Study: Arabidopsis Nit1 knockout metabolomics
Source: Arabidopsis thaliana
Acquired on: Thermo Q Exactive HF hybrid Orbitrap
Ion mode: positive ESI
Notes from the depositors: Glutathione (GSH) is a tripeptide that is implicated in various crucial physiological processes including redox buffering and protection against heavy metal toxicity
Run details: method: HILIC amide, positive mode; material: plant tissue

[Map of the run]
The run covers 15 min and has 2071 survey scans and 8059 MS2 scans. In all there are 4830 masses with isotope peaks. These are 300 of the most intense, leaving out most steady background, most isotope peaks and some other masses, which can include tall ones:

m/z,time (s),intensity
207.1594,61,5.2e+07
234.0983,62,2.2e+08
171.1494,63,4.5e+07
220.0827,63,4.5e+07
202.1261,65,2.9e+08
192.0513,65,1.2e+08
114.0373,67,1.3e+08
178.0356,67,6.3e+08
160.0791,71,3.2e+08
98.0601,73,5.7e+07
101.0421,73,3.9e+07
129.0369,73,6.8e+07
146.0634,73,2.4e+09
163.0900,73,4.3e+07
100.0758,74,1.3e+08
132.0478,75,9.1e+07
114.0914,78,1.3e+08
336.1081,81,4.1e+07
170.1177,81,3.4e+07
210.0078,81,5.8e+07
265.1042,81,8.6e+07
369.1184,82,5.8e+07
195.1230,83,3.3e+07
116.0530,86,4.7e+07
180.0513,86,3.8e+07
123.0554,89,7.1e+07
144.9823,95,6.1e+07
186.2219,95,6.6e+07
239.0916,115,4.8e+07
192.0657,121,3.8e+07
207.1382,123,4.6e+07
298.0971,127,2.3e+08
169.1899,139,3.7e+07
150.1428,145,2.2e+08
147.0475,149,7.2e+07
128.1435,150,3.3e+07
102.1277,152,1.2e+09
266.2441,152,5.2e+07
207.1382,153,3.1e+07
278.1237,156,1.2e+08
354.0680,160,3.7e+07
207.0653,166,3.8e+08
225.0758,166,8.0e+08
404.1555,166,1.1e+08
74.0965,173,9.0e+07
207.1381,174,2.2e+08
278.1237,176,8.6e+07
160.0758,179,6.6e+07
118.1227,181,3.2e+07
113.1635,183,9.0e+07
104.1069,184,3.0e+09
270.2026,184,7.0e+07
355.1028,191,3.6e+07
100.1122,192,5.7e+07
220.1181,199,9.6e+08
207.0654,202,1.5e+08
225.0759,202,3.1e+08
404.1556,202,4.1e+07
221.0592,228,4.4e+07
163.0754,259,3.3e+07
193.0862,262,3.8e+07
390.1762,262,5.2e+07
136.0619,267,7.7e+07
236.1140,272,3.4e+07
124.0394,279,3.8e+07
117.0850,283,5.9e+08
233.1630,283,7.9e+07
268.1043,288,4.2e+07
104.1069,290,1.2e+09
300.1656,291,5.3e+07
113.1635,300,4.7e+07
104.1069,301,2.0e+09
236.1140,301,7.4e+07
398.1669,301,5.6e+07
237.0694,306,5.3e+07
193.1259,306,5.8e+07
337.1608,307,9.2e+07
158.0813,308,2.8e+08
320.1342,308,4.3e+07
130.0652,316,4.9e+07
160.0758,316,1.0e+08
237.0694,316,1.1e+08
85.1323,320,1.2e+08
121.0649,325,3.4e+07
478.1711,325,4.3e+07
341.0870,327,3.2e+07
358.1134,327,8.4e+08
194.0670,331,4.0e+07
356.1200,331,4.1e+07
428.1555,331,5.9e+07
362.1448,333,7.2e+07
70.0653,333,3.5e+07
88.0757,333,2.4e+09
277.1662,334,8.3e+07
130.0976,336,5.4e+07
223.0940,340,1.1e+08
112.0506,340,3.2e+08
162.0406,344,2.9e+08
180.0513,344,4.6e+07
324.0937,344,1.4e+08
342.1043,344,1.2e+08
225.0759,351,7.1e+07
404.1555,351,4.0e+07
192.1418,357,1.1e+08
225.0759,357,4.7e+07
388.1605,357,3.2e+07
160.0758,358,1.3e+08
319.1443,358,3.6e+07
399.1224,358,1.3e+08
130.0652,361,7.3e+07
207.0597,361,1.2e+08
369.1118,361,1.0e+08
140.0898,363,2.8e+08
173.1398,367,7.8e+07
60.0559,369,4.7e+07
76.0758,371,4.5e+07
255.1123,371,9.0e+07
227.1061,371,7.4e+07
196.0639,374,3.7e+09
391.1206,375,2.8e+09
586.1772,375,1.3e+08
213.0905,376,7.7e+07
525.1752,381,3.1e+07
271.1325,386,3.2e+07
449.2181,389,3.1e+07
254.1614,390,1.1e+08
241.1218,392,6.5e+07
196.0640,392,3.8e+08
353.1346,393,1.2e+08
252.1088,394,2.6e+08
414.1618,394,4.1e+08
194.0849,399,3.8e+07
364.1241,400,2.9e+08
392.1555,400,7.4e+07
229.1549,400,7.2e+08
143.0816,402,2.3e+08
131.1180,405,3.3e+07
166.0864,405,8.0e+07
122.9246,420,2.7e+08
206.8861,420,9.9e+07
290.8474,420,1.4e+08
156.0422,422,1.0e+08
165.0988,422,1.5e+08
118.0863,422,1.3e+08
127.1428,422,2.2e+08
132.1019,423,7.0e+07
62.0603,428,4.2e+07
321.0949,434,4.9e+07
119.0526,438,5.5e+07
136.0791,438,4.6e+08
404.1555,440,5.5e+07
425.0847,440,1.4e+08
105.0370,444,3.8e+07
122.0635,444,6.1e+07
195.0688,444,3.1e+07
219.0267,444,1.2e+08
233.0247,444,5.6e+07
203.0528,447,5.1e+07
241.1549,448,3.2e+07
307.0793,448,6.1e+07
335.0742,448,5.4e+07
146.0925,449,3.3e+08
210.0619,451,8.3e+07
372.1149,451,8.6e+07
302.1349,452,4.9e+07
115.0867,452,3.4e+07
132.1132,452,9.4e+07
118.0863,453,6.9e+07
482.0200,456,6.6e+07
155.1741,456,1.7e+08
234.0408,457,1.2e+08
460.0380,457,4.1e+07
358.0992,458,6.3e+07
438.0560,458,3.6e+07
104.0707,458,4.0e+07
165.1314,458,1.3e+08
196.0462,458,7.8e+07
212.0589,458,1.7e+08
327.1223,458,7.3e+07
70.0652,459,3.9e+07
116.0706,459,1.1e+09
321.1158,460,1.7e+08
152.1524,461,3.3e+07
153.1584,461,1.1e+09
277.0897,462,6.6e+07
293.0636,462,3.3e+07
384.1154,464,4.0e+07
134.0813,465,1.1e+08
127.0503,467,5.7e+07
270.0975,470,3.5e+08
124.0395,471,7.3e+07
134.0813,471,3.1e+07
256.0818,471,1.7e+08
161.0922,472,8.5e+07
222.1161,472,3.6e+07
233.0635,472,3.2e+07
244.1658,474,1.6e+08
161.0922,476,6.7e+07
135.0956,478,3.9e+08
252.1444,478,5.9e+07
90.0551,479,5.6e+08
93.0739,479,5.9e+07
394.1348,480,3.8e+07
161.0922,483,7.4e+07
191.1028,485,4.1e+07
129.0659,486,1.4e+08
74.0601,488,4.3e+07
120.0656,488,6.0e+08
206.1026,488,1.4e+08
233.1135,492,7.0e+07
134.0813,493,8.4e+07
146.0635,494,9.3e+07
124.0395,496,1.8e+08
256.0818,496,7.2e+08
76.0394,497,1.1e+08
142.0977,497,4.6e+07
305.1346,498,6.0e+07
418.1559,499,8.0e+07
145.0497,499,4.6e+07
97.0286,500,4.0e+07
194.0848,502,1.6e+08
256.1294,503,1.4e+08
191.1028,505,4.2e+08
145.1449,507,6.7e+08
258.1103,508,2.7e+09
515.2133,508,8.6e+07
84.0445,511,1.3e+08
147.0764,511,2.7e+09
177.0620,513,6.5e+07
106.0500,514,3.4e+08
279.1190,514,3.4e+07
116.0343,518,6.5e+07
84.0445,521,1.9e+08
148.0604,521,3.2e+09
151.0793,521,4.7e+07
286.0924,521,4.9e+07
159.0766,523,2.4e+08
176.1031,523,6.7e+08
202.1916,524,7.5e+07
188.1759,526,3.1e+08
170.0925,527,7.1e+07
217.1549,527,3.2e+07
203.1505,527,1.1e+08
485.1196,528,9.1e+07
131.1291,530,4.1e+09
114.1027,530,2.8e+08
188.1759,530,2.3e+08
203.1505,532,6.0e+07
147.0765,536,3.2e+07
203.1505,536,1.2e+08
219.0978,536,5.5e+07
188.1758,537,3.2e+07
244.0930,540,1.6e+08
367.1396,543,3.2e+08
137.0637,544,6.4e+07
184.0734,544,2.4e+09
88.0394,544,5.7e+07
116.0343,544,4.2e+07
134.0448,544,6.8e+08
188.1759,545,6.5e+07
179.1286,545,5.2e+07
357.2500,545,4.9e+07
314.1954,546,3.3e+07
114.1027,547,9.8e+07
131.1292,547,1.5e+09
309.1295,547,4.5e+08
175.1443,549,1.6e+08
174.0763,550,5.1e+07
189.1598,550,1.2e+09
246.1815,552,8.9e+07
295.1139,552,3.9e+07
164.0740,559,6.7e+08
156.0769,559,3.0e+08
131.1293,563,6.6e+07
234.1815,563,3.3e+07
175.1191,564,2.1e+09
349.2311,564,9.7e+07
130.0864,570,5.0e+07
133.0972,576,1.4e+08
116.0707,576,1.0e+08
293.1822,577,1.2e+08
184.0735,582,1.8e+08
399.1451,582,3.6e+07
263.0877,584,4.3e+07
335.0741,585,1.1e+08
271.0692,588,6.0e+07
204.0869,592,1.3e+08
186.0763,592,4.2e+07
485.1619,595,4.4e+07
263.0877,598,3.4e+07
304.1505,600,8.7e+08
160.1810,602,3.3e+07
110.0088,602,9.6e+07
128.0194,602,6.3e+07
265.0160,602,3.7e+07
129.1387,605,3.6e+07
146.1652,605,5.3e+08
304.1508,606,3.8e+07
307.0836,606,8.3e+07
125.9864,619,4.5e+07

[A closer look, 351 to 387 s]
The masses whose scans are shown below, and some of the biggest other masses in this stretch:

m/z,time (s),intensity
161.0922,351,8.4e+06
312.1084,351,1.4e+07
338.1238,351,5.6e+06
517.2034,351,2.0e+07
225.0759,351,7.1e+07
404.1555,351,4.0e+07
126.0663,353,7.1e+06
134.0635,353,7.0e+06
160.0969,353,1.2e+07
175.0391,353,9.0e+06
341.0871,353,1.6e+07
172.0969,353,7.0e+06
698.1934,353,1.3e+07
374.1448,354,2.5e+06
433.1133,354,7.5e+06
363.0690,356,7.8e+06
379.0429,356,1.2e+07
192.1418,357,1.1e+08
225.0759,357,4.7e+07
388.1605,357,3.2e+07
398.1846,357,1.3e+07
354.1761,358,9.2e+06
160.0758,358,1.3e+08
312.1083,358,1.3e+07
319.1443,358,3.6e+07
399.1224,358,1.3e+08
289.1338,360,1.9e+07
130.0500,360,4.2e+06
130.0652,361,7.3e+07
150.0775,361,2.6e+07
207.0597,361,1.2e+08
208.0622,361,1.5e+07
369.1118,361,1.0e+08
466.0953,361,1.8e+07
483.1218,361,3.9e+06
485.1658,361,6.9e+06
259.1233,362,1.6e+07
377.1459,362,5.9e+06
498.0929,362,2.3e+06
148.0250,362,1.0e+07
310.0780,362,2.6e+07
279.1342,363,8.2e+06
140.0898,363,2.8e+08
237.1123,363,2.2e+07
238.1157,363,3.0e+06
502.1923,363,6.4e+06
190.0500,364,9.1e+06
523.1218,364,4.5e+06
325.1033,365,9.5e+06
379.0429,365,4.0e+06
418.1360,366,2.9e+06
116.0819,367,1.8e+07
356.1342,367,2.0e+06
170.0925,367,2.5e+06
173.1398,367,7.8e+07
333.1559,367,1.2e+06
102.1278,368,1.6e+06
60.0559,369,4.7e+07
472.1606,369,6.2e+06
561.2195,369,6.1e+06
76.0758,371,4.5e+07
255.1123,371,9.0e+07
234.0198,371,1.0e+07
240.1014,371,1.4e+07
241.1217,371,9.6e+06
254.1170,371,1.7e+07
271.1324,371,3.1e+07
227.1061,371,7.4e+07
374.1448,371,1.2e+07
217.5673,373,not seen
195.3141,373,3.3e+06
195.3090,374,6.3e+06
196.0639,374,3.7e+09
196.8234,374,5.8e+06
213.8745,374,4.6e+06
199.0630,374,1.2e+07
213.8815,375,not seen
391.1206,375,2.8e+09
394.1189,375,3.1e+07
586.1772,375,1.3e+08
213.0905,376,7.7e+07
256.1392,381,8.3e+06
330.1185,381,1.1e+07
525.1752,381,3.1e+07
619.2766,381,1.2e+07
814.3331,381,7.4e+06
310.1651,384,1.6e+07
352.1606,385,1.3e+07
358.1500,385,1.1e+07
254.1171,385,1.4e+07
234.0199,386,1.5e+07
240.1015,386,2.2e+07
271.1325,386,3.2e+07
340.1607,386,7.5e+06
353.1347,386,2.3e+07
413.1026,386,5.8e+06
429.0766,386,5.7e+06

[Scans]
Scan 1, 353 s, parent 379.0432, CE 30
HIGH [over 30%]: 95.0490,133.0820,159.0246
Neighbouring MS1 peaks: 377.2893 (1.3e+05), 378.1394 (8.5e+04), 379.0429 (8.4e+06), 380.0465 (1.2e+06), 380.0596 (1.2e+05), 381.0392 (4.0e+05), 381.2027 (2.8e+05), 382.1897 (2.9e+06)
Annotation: Ion formula C15H16KO9+; adduct and structure open. Another ion of the same compound would help confirm this.

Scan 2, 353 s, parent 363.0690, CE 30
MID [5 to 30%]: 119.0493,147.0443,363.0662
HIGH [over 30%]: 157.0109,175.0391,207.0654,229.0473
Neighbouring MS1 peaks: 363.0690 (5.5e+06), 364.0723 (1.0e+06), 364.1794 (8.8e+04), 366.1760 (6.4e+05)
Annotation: Likely Sinapoyl malate, COc1cc(C=CC(=O)OC(CC(=O)O)C(=O)O)cc(OC)c1O (C15H16O9, [M+Na]+). Likely class: Cinnamic acids and derivatives.
Structure candidates for C15H16O9 [M+Na]+, most likely first: Sinapoyl malate, COc1cc(C=CC(=O)OC(CC(=O)O)C(=O)O)cc(OC)c1O (83%) | something else (17%)
Peak assignments: 363.0662 C15H16NaO9+ precursor | 229.0473 C11H10NaO4+ | 207.0654 C11H11O4+ (*C(=O)C=Cc1cc(OC)c(O)c(OC)c1) | 175.0391 C10H7O3+ | 157.0109 C4H6NaO5+ | 147.0443 C9H7O2+ coumaroyl acylium | 119.0493 C8H7O+

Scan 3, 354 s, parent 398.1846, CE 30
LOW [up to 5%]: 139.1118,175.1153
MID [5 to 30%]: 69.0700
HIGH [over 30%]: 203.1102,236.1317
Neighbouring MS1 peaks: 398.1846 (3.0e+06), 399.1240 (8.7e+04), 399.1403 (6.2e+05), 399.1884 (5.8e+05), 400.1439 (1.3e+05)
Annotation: Ion C16H32NO8S+, likely [M+H]+ of C16H31NO8S; structure open.
Peak assignments: 236.1317 C10H22NO3S+ | 203.1102 C10H19O2S+ | 69.0700 C5H9+

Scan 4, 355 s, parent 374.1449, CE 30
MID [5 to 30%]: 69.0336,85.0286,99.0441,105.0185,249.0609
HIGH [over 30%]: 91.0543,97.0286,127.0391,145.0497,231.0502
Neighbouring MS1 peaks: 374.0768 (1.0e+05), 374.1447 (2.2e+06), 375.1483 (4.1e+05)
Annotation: [M+NH4]+ of C16H20O9; a weak lead is O=C(O)CC(=O)OCC1OC(OCc2ccccc2)C(O)C(O)C1O or something close to it. Likely class: Organooxygen compounds.
Peak assignments: 249.0609 C9H13O8+ | 231.0502 C9H11O7+ | 145.0497 C6H9O4+ | 127.0391 C6H7O3+ | 105.0185 C3H5O4+ | 99.0441 C5H7O2+ | 97.0286 C5H5O2+ | 91.0543 C7H7+ | 85.0286 C4H5O2+ | 69.0336 C4H5O+

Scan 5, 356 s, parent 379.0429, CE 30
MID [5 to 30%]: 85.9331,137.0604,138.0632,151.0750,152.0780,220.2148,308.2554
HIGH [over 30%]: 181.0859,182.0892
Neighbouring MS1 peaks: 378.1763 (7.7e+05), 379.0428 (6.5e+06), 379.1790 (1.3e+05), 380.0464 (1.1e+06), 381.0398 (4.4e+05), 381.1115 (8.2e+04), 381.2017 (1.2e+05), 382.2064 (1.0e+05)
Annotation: Elutes with scan 2, and together they fit one molecule, C15H16O9, as [M+Na]+ there and [M+K]+ here. The ion is then C15H16KO9+.

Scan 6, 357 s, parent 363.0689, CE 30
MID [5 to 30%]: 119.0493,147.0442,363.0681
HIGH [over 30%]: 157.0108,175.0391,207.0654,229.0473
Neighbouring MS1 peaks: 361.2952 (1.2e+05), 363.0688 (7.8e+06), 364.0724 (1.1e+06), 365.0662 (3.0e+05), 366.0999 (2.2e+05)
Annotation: Likely Sinapoyl malate, COc1cc(C=CC(=O)OC(CC(=O)O)C(=O)O)cc(OC)c1O (C15H16O9, [M+Na]+). Likely class: Cinnamic acids and derivatives.
Structure candidates for C15H16O9 [M+Na]+, most likely first: Sinapoyl malate, COc1cc(C=CC(=O)OC(CC(=O)O)C(=O)O)cc(OC)c1O (83%) | something else (17%)
Peak assignments: 363.0681 C15H16NaO9+ precursor | 229.0473 C11H10NaO4+ | 207.0654 C11H11O4+ (*C(=O)C=Cc1cc(OC)c(O)c(OC)c1) | 175.0391 C10H7O3+ | 157.0108 C4H6NaO5+ | 147.0442 C9H7O2+ coumaroyl acylium | 119.0493 C8H7O+

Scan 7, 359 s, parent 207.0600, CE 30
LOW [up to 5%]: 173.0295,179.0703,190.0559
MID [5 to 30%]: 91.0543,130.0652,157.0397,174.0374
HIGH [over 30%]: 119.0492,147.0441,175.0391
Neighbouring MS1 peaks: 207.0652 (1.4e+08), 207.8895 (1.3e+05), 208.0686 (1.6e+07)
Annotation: Low-mass fragments fit 130.0652 C9H8N+, 91.0543 C7H7+. Possible markers: 130.0652 (indole methylene). The spectrum may be mixed.

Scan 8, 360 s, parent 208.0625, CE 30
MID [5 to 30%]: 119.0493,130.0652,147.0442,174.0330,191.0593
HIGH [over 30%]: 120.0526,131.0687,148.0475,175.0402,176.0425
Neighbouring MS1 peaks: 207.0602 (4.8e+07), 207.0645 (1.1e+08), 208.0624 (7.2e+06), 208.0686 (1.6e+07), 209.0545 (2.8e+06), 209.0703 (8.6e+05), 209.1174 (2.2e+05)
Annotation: Tentative composition C10H11N2OS+. The selected precursor is its M+1 isotope peak. The spectrum may be mixed.

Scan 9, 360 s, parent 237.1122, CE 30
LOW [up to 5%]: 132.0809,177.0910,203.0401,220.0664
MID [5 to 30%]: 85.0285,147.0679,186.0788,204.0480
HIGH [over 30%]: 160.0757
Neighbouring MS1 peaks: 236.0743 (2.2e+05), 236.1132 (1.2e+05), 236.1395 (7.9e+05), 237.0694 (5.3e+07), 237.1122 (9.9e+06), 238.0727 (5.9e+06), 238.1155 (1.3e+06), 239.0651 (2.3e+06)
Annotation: Ion formula C13H17O4+; adduct and structure open. This scan alone may not settle the call. Much of the strong signal is not assigned to this ion. The spectrum may be mixed.

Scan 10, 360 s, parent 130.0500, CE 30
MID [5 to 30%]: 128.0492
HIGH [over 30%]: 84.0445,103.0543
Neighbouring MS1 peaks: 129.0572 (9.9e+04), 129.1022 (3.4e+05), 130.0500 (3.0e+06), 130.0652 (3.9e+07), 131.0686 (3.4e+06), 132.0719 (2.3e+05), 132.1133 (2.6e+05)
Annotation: Ion formula C5H8NO3+; adduct and structure open. This scan alone may not settle the call. The spectrum may be mixed.

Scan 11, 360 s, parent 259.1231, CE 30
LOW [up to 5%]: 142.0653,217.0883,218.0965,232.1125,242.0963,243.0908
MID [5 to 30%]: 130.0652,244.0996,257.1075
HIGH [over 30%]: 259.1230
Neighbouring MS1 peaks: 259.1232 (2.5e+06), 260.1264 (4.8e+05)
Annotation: Ion formula C18H15N2+; adduct and structure open.
Peak assignments: 259.1230 C18H15N2+ precursor | 244.0996 C17H12N2+• | 242.0963 C18H12N+ (loss of NH3) | 232.1125 C17H14N+ (loss of HCN) | 218.0965 C16H12N+ (loss of C2H3N) | 142.0653 C10H8N+ | 130.0652 C9H8N+

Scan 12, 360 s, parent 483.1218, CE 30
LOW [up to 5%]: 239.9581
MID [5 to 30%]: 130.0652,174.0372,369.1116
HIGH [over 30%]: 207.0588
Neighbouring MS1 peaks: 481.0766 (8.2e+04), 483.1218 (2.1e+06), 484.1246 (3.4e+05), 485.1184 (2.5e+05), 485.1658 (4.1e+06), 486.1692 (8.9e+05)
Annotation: Tentative composition C16H27N4O9S2+.
Peak assignments: 207.0588 C10H11N2OS+ | 174.0372 C10H8NS+ | 130.0652 C9H8N+

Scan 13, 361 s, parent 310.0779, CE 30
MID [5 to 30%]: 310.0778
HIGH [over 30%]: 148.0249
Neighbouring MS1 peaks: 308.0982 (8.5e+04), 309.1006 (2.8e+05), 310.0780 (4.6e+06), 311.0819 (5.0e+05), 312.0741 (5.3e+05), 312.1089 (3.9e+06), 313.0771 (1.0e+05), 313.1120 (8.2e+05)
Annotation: Tentative composition C11H20NO5S2+.
Structure candidates for C11H19NO5S2 [M+H]+, most likely first: CSC=CCC(=N)SC1OC(CO)C(O)C(O)C1O (in silico) (12%) | something else (88%)
Peak assignments: 310.0778 C11H20NO5S2+ precursor | 148.0249 C5H10NS2+

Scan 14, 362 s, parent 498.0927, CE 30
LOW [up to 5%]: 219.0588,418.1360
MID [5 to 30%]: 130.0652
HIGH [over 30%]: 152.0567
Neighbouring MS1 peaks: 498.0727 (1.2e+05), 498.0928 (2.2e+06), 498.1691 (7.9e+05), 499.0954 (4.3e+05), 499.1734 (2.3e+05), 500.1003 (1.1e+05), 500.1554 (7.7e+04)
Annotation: Ion C18H20N5O10S+, likely [M+H]+ of C18H19N5O10S; structure open. Likely class: Purine nucleosides.
Peak assignments: 152.0567 C5H6N5O+ | 130.0652 C9H8N+

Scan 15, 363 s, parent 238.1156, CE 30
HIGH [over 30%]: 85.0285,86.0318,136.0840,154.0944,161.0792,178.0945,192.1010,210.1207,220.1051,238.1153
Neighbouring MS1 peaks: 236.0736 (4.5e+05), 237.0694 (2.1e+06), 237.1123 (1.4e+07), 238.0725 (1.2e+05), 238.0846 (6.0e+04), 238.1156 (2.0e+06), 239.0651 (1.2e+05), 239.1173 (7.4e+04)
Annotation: Ion formula C13H17O4+; adduct and structure open. The selected precursor is its M+1 isotope peak.

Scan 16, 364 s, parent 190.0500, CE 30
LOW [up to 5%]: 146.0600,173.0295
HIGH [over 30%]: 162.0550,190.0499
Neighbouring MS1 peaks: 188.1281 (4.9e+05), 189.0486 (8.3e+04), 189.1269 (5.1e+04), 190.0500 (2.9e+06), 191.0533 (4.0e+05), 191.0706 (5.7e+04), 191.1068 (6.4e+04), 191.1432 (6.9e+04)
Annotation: [M+H]+ of C10H7NO3; best candidate, uncertain: Kynurenic acid, O=C(O)c1cc(=O)c2ccccc2[nH]1.
Structure candidates for C10H7NO3 [M+H]+, most likely first: Kynurenic acid, O=C(O)c1cc(=O)c2ccccc2[nH]1 (52%) | 8-hydroxy-2-quinolinecarboxylic acid, O=C(O)c1ccc2cccc(O)c2n1 (7%) | something else (41%)
Peak assignments: 190.0499 C10H8NO3+ precursor | 162.0550 C9H8NO2+ (loss of CO)

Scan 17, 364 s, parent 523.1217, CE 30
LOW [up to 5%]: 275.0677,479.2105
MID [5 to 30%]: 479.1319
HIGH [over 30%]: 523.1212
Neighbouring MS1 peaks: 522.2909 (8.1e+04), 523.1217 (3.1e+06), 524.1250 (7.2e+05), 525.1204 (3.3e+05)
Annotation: Ion C22H28KO12+, likely [M+K]+ of C22H28O12; structure open. Another ion of the same compound would help confirm this.
Peak assignments: 523.1212 C22H28KO12+ precursor | 479.1319 C21H28KO10+ (loss of CO2) | 275.0677 C13H16KO4+

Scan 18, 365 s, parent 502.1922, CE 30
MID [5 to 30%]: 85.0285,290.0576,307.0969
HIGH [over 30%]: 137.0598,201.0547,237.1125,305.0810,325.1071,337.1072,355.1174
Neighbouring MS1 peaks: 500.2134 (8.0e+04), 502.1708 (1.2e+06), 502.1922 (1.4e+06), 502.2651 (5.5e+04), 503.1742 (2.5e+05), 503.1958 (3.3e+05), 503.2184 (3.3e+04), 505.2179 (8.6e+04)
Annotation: Elutes with scan 17, and together they fit one molecule, C22H28O12, as [M+K]+ there and [M+NH4]+ here. The ion is then C22H32NO12+.
Peak assignments: 355.1174 C20H19O6+ | 337.1072 C20H17O5+ | 325.1071 C19H17O5+ | 307.0969 C19H15O4+ | 237.1125 C13H17O4+ | 201.0547 C12H9O3+ | 137.0598 C8H9O2+ | 85.0285 C4H5O2+

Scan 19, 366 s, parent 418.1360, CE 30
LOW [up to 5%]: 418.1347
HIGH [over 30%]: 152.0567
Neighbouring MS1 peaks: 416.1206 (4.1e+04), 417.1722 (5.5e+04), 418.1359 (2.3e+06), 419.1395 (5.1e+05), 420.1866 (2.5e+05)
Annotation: Ion C18H20N5O7+, likely [M+H]+ of C18H19N5O7; structure open. Likely class: Purine nucleosides.
Peak assignments: 418.1347 C18H20N5O7+ precursor | 152.0567 C5H6N5O+

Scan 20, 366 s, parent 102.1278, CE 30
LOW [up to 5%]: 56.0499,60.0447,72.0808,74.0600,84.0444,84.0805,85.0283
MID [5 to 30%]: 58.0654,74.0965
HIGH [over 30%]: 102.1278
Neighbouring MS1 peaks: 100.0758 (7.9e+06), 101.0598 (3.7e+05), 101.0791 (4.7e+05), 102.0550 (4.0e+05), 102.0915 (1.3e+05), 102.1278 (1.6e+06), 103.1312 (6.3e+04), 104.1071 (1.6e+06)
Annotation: [M+H]+ of C6H15N; best candidate, uncertain: Triethylamine, CCN(CC)CC. Likely class: Organonitrogen compounds.
Structure candidates for C6H15N [M+H]+, most likely first: Triethylamine, CCN(CC)CC (52%) | something else (48%)
Peak assignments: 102.1278 C6H16N+ precursor | 74.0965 C4H12N+ (loss of C2H4) | 72.0808 C4H10N+ (loss of C2H6) | 58.0654 C3H8N+ (loss of C3H8)

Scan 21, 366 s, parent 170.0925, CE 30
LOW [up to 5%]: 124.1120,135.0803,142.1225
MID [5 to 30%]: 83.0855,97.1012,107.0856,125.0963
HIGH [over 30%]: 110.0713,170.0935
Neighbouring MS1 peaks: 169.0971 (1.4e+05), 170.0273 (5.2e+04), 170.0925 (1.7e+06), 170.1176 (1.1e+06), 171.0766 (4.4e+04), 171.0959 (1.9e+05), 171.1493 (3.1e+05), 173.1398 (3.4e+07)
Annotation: Likely Histidine methyl ester, COC(=O)C(N)Cc1c[nH]cn1 (C7H11N3O2, [M+H]+). Likely class: Carboxylic acids and derivatives.
Structure candidates for C7H11N3O2 [M+H]+, most likely first: Histidine methyl ester, COC(=O)C(N)Cc1c[nH]cn1 (78%) | something else (22%)
Peak assignments: 170.0935 C7H12N3O2+ precursor | 110.0713 C5H8N3+ histidine immonium | 83.0855 C6H11+ (loss of CHN3O2)

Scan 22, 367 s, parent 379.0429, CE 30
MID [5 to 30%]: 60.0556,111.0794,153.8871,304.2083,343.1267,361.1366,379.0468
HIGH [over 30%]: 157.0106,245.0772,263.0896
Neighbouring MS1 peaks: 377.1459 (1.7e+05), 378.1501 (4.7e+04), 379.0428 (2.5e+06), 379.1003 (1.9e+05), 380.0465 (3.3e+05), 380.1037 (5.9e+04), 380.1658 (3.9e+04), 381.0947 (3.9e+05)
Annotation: Ion formula C15H16KO9+; adduct and structure open. Another ion of the same compound would help confirm this.

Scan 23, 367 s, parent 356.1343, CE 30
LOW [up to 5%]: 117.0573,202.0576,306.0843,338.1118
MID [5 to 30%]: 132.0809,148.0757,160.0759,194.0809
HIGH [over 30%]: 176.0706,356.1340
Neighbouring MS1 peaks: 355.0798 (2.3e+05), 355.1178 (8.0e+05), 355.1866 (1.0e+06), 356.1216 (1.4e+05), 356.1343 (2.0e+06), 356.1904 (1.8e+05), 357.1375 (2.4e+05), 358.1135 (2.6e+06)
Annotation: Tentative composition C16H22NO8+.
Peak assignments: 356.1340 C16H22NO8+ precursor | 194.0809 C10H12NO3+ | 176.0706 C10H10NO2+ | 160.0759 C10H10NO+ | 148.0757 C9H10NO+ | 132.0809 C9H10N+

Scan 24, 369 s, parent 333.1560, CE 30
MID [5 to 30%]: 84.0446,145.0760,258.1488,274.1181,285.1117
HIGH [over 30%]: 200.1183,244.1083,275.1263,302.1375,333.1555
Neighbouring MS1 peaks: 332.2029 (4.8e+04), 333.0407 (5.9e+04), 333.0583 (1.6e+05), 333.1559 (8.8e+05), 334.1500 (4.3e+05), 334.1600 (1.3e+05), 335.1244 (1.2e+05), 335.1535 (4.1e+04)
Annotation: Tentative composition C16H21N4O4+. Another ion of the same compound would help confirm this.
Peak assignments: 333.1555 C16H21N4O4+ precursor | 302.1375 C15H18N4O3+• | 275.1263 C14H17N3O3+• | 274.1181 C14H16N3O3+ (loss of C2H5NO) | 244.1083 C13H14N3O2+ (loss of C3H7NO2) | 200.1183 C12H14N3+ | 145.0760 C9H9N2+ | 84.0446 C4H6NO+

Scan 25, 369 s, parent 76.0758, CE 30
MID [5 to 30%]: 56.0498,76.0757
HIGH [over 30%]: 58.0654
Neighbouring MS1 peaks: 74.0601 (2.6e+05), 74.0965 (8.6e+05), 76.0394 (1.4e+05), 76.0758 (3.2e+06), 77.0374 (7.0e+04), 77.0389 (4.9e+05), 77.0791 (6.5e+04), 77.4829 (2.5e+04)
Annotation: Likely N-Methylethanolamine, CNCCO (C3H9NO, [M+H]+). Likely class: Organonitrogen compounds.
Structure candidates for C3H9NO [M+H]+, most likely first: N-Methylethanolamine, CNCCO (74%) | Trimethylamine N-oxide, C[N+](C)(C)[O-] (4%) | something else (22%)
Peak assignments: 76.0757 C3H10NO+ precursor | 58.0654 C3H8N+ (loss of H2O)

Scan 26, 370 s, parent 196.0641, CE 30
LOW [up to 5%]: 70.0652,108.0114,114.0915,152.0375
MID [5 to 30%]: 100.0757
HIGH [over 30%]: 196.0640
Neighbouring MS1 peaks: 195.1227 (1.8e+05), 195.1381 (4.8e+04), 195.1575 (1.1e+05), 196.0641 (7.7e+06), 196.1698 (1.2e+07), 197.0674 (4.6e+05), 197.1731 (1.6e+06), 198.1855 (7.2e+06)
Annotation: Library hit: MES; C6H13NO4S; [M+H]+; O=S(=O)(O)CCN1CCOCC1. Class: Oxazinanes.
Peak assignments: 196.0640 C6H14NO4S+ precursor | 152.0375 C4H10NO3S+ (loss of C2H4O) | 114.0915 C6H12NO+ (*CCN1CCOCC1) | 108.0114 C2H6NO2S+ (loss of C4H8O2) | 100.0757 C5H10NO+ methylene-morpholinium | 70.0652 C4H8N+

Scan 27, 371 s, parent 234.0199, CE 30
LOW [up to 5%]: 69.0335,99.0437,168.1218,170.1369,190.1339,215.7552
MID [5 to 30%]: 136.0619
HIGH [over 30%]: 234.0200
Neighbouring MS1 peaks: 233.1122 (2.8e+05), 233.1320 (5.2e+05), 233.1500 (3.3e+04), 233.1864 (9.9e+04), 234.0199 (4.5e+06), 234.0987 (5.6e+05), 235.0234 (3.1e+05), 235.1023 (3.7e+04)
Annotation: Appears at about the same time as scan 26, and together they fit one molecule, C6H13NO4S, as [M+H]+ there and [M+K]+ here. So this ion is probably C6H13KNO4S+.

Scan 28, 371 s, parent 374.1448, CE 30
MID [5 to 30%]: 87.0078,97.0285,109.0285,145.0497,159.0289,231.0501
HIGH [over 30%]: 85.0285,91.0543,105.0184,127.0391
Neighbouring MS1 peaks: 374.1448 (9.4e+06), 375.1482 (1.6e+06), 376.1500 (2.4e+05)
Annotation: [M+NH4]+ of C16H20O9; a weak lead is O=C(O)CC(=O)OCC1OC(OCc2ccccc2)C(O)C(O)C1O or something close to it. Likely class: Organooxygen compounds.
Peak assignments: 231.0501 C9H11O7+ | 159.0289 C6H7O5+ | 145.0497 C6H9O4+ | 127.0391 C6H7O3+ | 109.0285 C6H5O2+ | 105.0184 C3H5O4+ | 97.0285 C5H5O2+ | 91.0543 C7H7+ | 87.0078 C3H3O3+ | 85.0285 C4H5O2+

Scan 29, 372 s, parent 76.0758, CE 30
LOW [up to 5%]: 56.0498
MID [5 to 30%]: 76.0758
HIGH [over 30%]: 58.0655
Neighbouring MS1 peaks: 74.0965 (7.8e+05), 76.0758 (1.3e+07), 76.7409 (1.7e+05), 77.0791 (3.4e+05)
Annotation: Likely N-Methylethanolamine, CNCCO (C3H9NO, [M+H]+). Likely class: Organonitrogen compounds.
Structure candidates for C3H9NO [M+H]+, most likely first: N-Methylethanolamine, CNCCO (74%) | Trimethylamine N-oxide, C[N+](C)(C)[O-] (4%) | something else (22%)
Peak assignments: 76.0758 C3H10NO+ precursor | 58.0655 C3H8N+ (loss of H2O)

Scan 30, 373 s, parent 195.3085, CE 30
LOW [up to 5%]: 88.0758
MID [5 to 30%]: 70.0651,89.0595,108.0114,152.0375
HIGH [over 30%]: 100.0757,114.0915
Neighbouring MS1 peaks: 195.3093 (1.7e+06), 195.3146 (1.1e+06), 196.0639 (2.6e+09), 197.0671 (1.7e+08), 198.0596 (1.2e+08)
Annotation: Unassigned.

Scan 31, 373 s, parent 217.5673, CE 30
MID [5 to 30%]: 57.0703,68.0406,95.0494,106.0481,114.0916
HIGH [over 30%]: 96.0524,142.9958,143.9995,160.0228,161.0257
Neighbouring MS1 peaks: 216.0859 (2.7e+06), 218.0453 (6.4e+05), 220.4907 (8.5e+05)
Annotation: No annotation.

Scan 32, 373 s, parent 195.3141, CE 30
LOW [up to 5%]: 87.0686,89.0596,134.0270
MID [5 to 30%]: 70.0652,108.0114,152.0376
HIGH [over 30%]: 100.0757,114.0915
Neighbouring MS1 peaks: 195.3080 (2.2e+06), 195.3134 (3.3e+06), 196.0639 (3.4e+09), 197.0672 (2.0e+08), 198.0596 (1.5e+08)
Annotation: Unknown.

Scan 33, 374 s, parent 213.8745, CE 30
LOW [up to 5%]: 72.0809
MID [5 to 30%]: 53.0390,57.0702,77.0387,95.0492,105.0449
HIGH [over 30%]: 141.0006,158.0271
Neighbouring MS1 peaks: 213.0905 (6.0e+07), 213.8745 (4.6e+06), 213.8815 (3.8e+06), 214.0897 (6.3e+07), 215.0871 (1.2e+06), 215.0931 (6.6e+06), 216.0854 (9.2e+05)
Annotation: No confident match or formula. The spectrum may be mixed.

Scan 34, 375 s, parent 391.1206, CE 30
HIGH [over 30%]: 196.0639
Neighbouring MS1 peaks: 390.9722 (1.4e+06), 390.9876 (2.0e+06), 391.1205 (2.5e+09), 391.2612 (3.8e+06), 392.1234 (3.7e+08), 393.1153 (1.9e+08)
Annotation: Elutes with scan 26, and the two masses fit one molecule, C6H13NO4S, as [M+H]+ there and [2M+H]+ here. So this ion is probably C12H27N2O8S2+.
Peak assignments: 196.0639 C6H14NO4S+

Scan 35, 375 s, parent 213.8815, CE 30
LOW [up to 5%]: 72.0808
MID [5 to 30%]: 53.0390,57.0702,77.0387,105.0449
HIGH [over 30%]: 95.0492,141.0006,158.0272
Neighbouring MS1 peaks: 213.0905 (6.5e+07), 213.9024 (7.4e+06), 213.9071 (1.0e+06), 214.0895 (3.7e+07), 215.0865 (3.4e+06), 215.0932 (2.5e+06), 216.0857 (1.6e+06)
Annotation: No confident match or formula.

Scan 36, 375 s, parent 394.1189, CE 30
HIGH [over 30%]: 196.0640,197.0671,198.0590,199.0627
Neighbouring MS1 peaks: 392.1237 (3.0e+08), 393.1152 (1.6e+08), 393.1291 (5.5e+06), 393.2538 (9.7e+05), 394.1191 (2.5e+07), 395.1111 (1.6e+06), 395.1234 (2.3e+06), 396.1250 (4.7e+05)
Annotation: No confident match or formula.

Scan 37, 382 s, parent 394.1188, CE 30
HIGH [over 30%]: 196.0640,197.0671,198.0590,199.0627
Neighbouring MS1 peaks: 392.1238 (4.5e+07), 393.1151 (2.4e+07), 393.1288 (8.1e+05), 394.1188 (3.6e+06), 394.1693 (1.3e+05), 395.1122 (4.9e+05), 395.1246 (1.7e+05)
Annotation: No annotation.

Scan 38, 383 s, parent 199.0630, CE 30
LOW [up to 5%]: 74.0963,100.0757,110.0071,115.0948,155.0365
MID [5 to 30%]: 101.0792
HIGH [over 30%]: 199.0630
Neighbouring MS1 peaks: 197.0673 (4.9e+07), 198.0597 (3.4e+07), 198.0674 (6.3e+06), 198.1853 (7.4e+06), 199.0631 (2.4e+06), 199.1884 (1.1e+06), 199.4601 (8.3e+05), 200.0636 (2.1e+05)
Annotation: Ion formula C6H13FNO3S+; adduct and structure open. The selected precursor is its M+1 isotope peak.

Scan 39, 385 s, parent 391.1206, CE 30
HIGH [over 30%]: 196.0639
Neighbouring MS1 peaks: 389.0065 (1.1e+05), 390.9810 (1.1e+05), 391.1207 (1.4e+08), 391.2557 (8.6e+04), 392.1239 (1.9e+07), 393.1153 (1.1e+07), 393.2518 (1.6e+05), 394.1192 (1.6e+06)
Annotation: This mass peaks at the same time as that of scan 26, and together they fit one molecule, C6H13NO4S, as [M+H]+ there and [2M+H]+ here. Likely MES, O=S(=O)(O)CCN1CCOCC1 (C6H13NO4S, [2M+H]+). Another ion of the same compound would help confirm this.
Peak assignments: 196.0639 C6H14NO4S+

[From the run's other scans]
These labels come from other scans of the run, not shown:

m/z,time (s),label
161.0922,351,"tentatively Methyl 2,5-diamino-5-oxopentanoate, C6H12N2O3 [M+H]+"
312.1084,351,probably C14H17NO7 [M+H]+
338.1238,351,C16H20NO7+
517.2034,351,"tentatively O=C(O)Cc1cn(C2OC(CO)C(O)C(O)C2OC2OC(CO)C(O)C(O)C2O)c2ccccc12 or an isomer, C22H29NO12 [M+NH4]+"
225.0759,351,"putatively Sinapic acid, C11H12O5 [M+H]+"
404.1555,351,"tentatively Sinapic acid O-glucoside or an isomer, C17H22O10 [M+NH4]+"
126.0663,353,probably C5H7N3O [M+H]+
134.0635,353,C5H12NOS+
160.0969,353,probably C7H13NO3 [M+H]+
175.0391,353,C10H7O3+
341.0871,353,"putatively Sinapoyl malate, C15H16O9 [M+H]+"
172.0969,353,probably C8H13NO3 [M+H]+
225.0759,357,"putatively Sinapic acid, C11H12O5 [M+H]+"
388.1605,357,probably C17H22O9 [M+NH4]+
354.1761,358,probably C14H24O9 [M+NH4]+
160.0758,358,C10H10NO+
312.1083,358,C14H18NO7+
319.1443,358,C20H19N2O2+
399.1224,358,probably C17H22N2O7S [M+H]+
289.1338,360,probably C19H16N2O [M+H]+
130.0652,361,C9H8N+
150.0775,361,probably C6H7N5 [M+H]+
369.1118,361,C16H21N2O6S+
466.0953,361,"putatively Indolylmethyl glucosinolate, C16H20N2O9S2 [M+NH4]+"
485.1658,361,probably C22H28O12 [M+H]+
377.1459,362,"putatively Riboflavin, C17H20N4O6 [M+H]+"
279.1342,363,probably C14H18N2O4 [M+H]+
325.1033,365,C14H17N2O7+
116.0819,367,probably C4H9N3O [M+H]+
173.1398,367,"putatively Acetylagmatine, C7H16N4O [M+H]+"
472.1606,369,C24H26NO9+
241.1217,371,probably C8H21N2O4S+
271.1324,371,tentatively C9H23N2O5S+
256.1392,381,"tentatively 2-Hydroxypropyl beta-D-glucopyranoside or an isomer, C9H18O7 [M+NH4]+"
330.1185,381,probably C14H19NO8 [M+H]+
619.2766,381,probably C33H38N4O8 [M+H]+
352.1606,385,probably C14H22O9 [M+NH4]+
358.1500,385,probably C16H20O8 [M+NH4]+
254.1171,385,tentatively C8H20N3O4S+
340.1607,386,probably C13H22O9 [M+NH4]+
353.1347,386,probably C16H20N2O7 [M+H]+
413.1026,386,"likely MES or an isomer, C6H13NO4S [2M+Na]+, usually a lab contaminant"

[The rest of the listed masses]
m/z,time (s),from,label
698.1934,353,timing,probably [2M+NH4]+ of the molecule that gives 341.0871 (putatively Sinapoyl malate)
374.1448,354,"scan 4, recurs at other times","tentatively O=C(O)CC(=O)OCC1OC(OCc2ccccc2)C(O)C(O)C1O or an isomer, C16H20O9 [M+NH4]+ (perhaps background, or a peak's tail)"
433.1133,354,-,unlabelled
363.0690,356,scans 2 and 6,"likely Sinapoyl malate, C15H16O9 [M+Na]+"
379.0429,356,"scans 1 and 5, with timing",probably [M+K]+ of the molecule that gives 363.0690 (likely Sinapoyl malate)
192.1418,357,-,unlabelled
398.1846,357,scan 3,probably C16H31NO8S [M+H]+
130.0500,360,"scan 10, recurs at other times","probably C5H8NO3+ (the spectrum may be mixed) (perhaps background, or a peak's tail)"
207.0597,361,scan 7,unlabelled
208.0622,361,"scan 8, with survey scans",probably an isotope peak of 207.0597
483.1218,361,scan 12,tentatively C16H27N4O9S2+
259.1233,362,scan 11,C18H15N2+
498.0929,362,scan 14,probably C18H19N5O10S [M+H]+
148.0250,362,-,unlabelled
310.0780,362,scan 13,tentatively C11H20NO5S2+
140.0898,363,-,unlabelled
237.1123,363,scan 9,probably C13H17O4+ (the spectrum may be mixed)
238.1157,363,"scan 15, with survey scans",probably an isotope peak of 237.1123
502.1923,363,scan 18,probably C22H28O12 [M+NH4]+
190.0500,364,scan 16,"tentatively Kynurenic acid, C10H7NO3 [M+H]+"
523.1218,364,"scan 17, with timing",probably [M+K]+ of the molecule that gives 502.1923 (C22H28O12)
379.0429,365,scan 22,probably C15H16KO9+
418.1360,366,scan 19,probably C18H19N5O7 [M+H]+
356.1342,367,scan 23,tentatively C16H22NO8+
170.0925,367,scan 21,"likely Histidine methyl ester, C7H11N3O2 [M+H]+"
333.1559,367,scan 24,tentatively C16H21N4O4+
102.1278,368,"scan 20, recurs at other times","tentatively Triethylamine, C6H15N [M+H]+, usually a lab contaminant (perhaps background, or a peak's tail)"
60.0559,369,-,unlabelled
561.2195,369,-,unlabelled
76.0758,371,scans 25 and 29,"likely N-Methylethanolamine, C3H9NO [M+H]+"
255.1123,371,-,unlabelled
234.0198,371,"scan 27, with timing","probably [M+K]+ of the molecule that gives 196.0639 (putatively MES), usually a lab contaminant"
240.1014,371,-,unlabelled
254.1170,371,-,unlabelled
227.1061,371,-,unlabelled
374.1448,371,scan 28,"tentatively O=C(O)CC(=O)OCC1OC(OCc2ccccc2)C(O)C(O)C1O or an isomer, C16H20O9 [M+NH4]+"
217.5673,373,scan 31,unlabelled
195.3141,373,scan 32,unlabelled
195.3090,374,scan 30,unlabelled
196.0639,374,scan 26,"putatively MES, C6H13NO4S [M+H]+, usually a lab contaminant"
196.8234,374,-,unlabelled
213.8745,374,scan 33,unlabelled
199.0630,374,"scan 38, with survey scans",probably an isotope peak of 196.0639
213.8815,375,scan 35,unlabelled
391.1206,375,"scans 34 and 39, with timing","probably [2M+H]+ of the molecule that gives 196.0639 (putatively MES), usually a lab contaminant"
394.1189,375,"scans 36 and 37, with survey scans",probably an isotope peak of 391.1206
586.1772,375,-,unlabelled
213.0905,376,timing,"probably [M+NH4]+ of the molecule that gives 196.0639 (putatively MES), usually a lab contaminant"
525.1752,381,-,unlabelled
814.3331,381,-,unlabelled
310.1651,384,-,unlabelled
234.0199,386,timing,"probably [M+K]+ of the molecule that gives 413.1026 (likely MES or an isomer), usually a lab contaminant"
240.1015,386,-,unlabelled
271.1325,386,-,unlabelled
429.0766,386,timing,"probably [2M+K]+ of the molecule that gives 413.1026 (likely MES or an isomer), usually a lab contaminant"

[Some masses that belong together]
- At 353 s, 2 masses probably come from one molecule, putatively Sinapoyl malate (C15H16O9): 341.0871 [M+H]+ and 698.1934 [2M+NH4]+.
- At 356 s, 2 masses probably come from one molecule, likely Sinapoyl malate (C15H16O9): 363.0690 [M+Na]+ and 379.0429 [M+K]+.
- At 363 s, 2 masses probably come from one molecule, C22H28O12: 502.1923 [M+NH4]+ and 523.1218 [M+K]+.
- At 374 s, 4 masses probably come from one molecule, putatively MES (C6H13NO4S), usually a lab contaminant: 196.0639 [M+H]+, 213.0905 [M+NH4]+, 234.0198 [M+K]+ and 391.1206 [2M+H]+.
- At 386 s, 3 masses probably come from one molecule, likely MES or an isomer (C6H13NO4S), usually a lab contaminant: 413.1026 [2M+Na]+, 234.0199 [M+K]+ and 429.0766 [2M+K]+.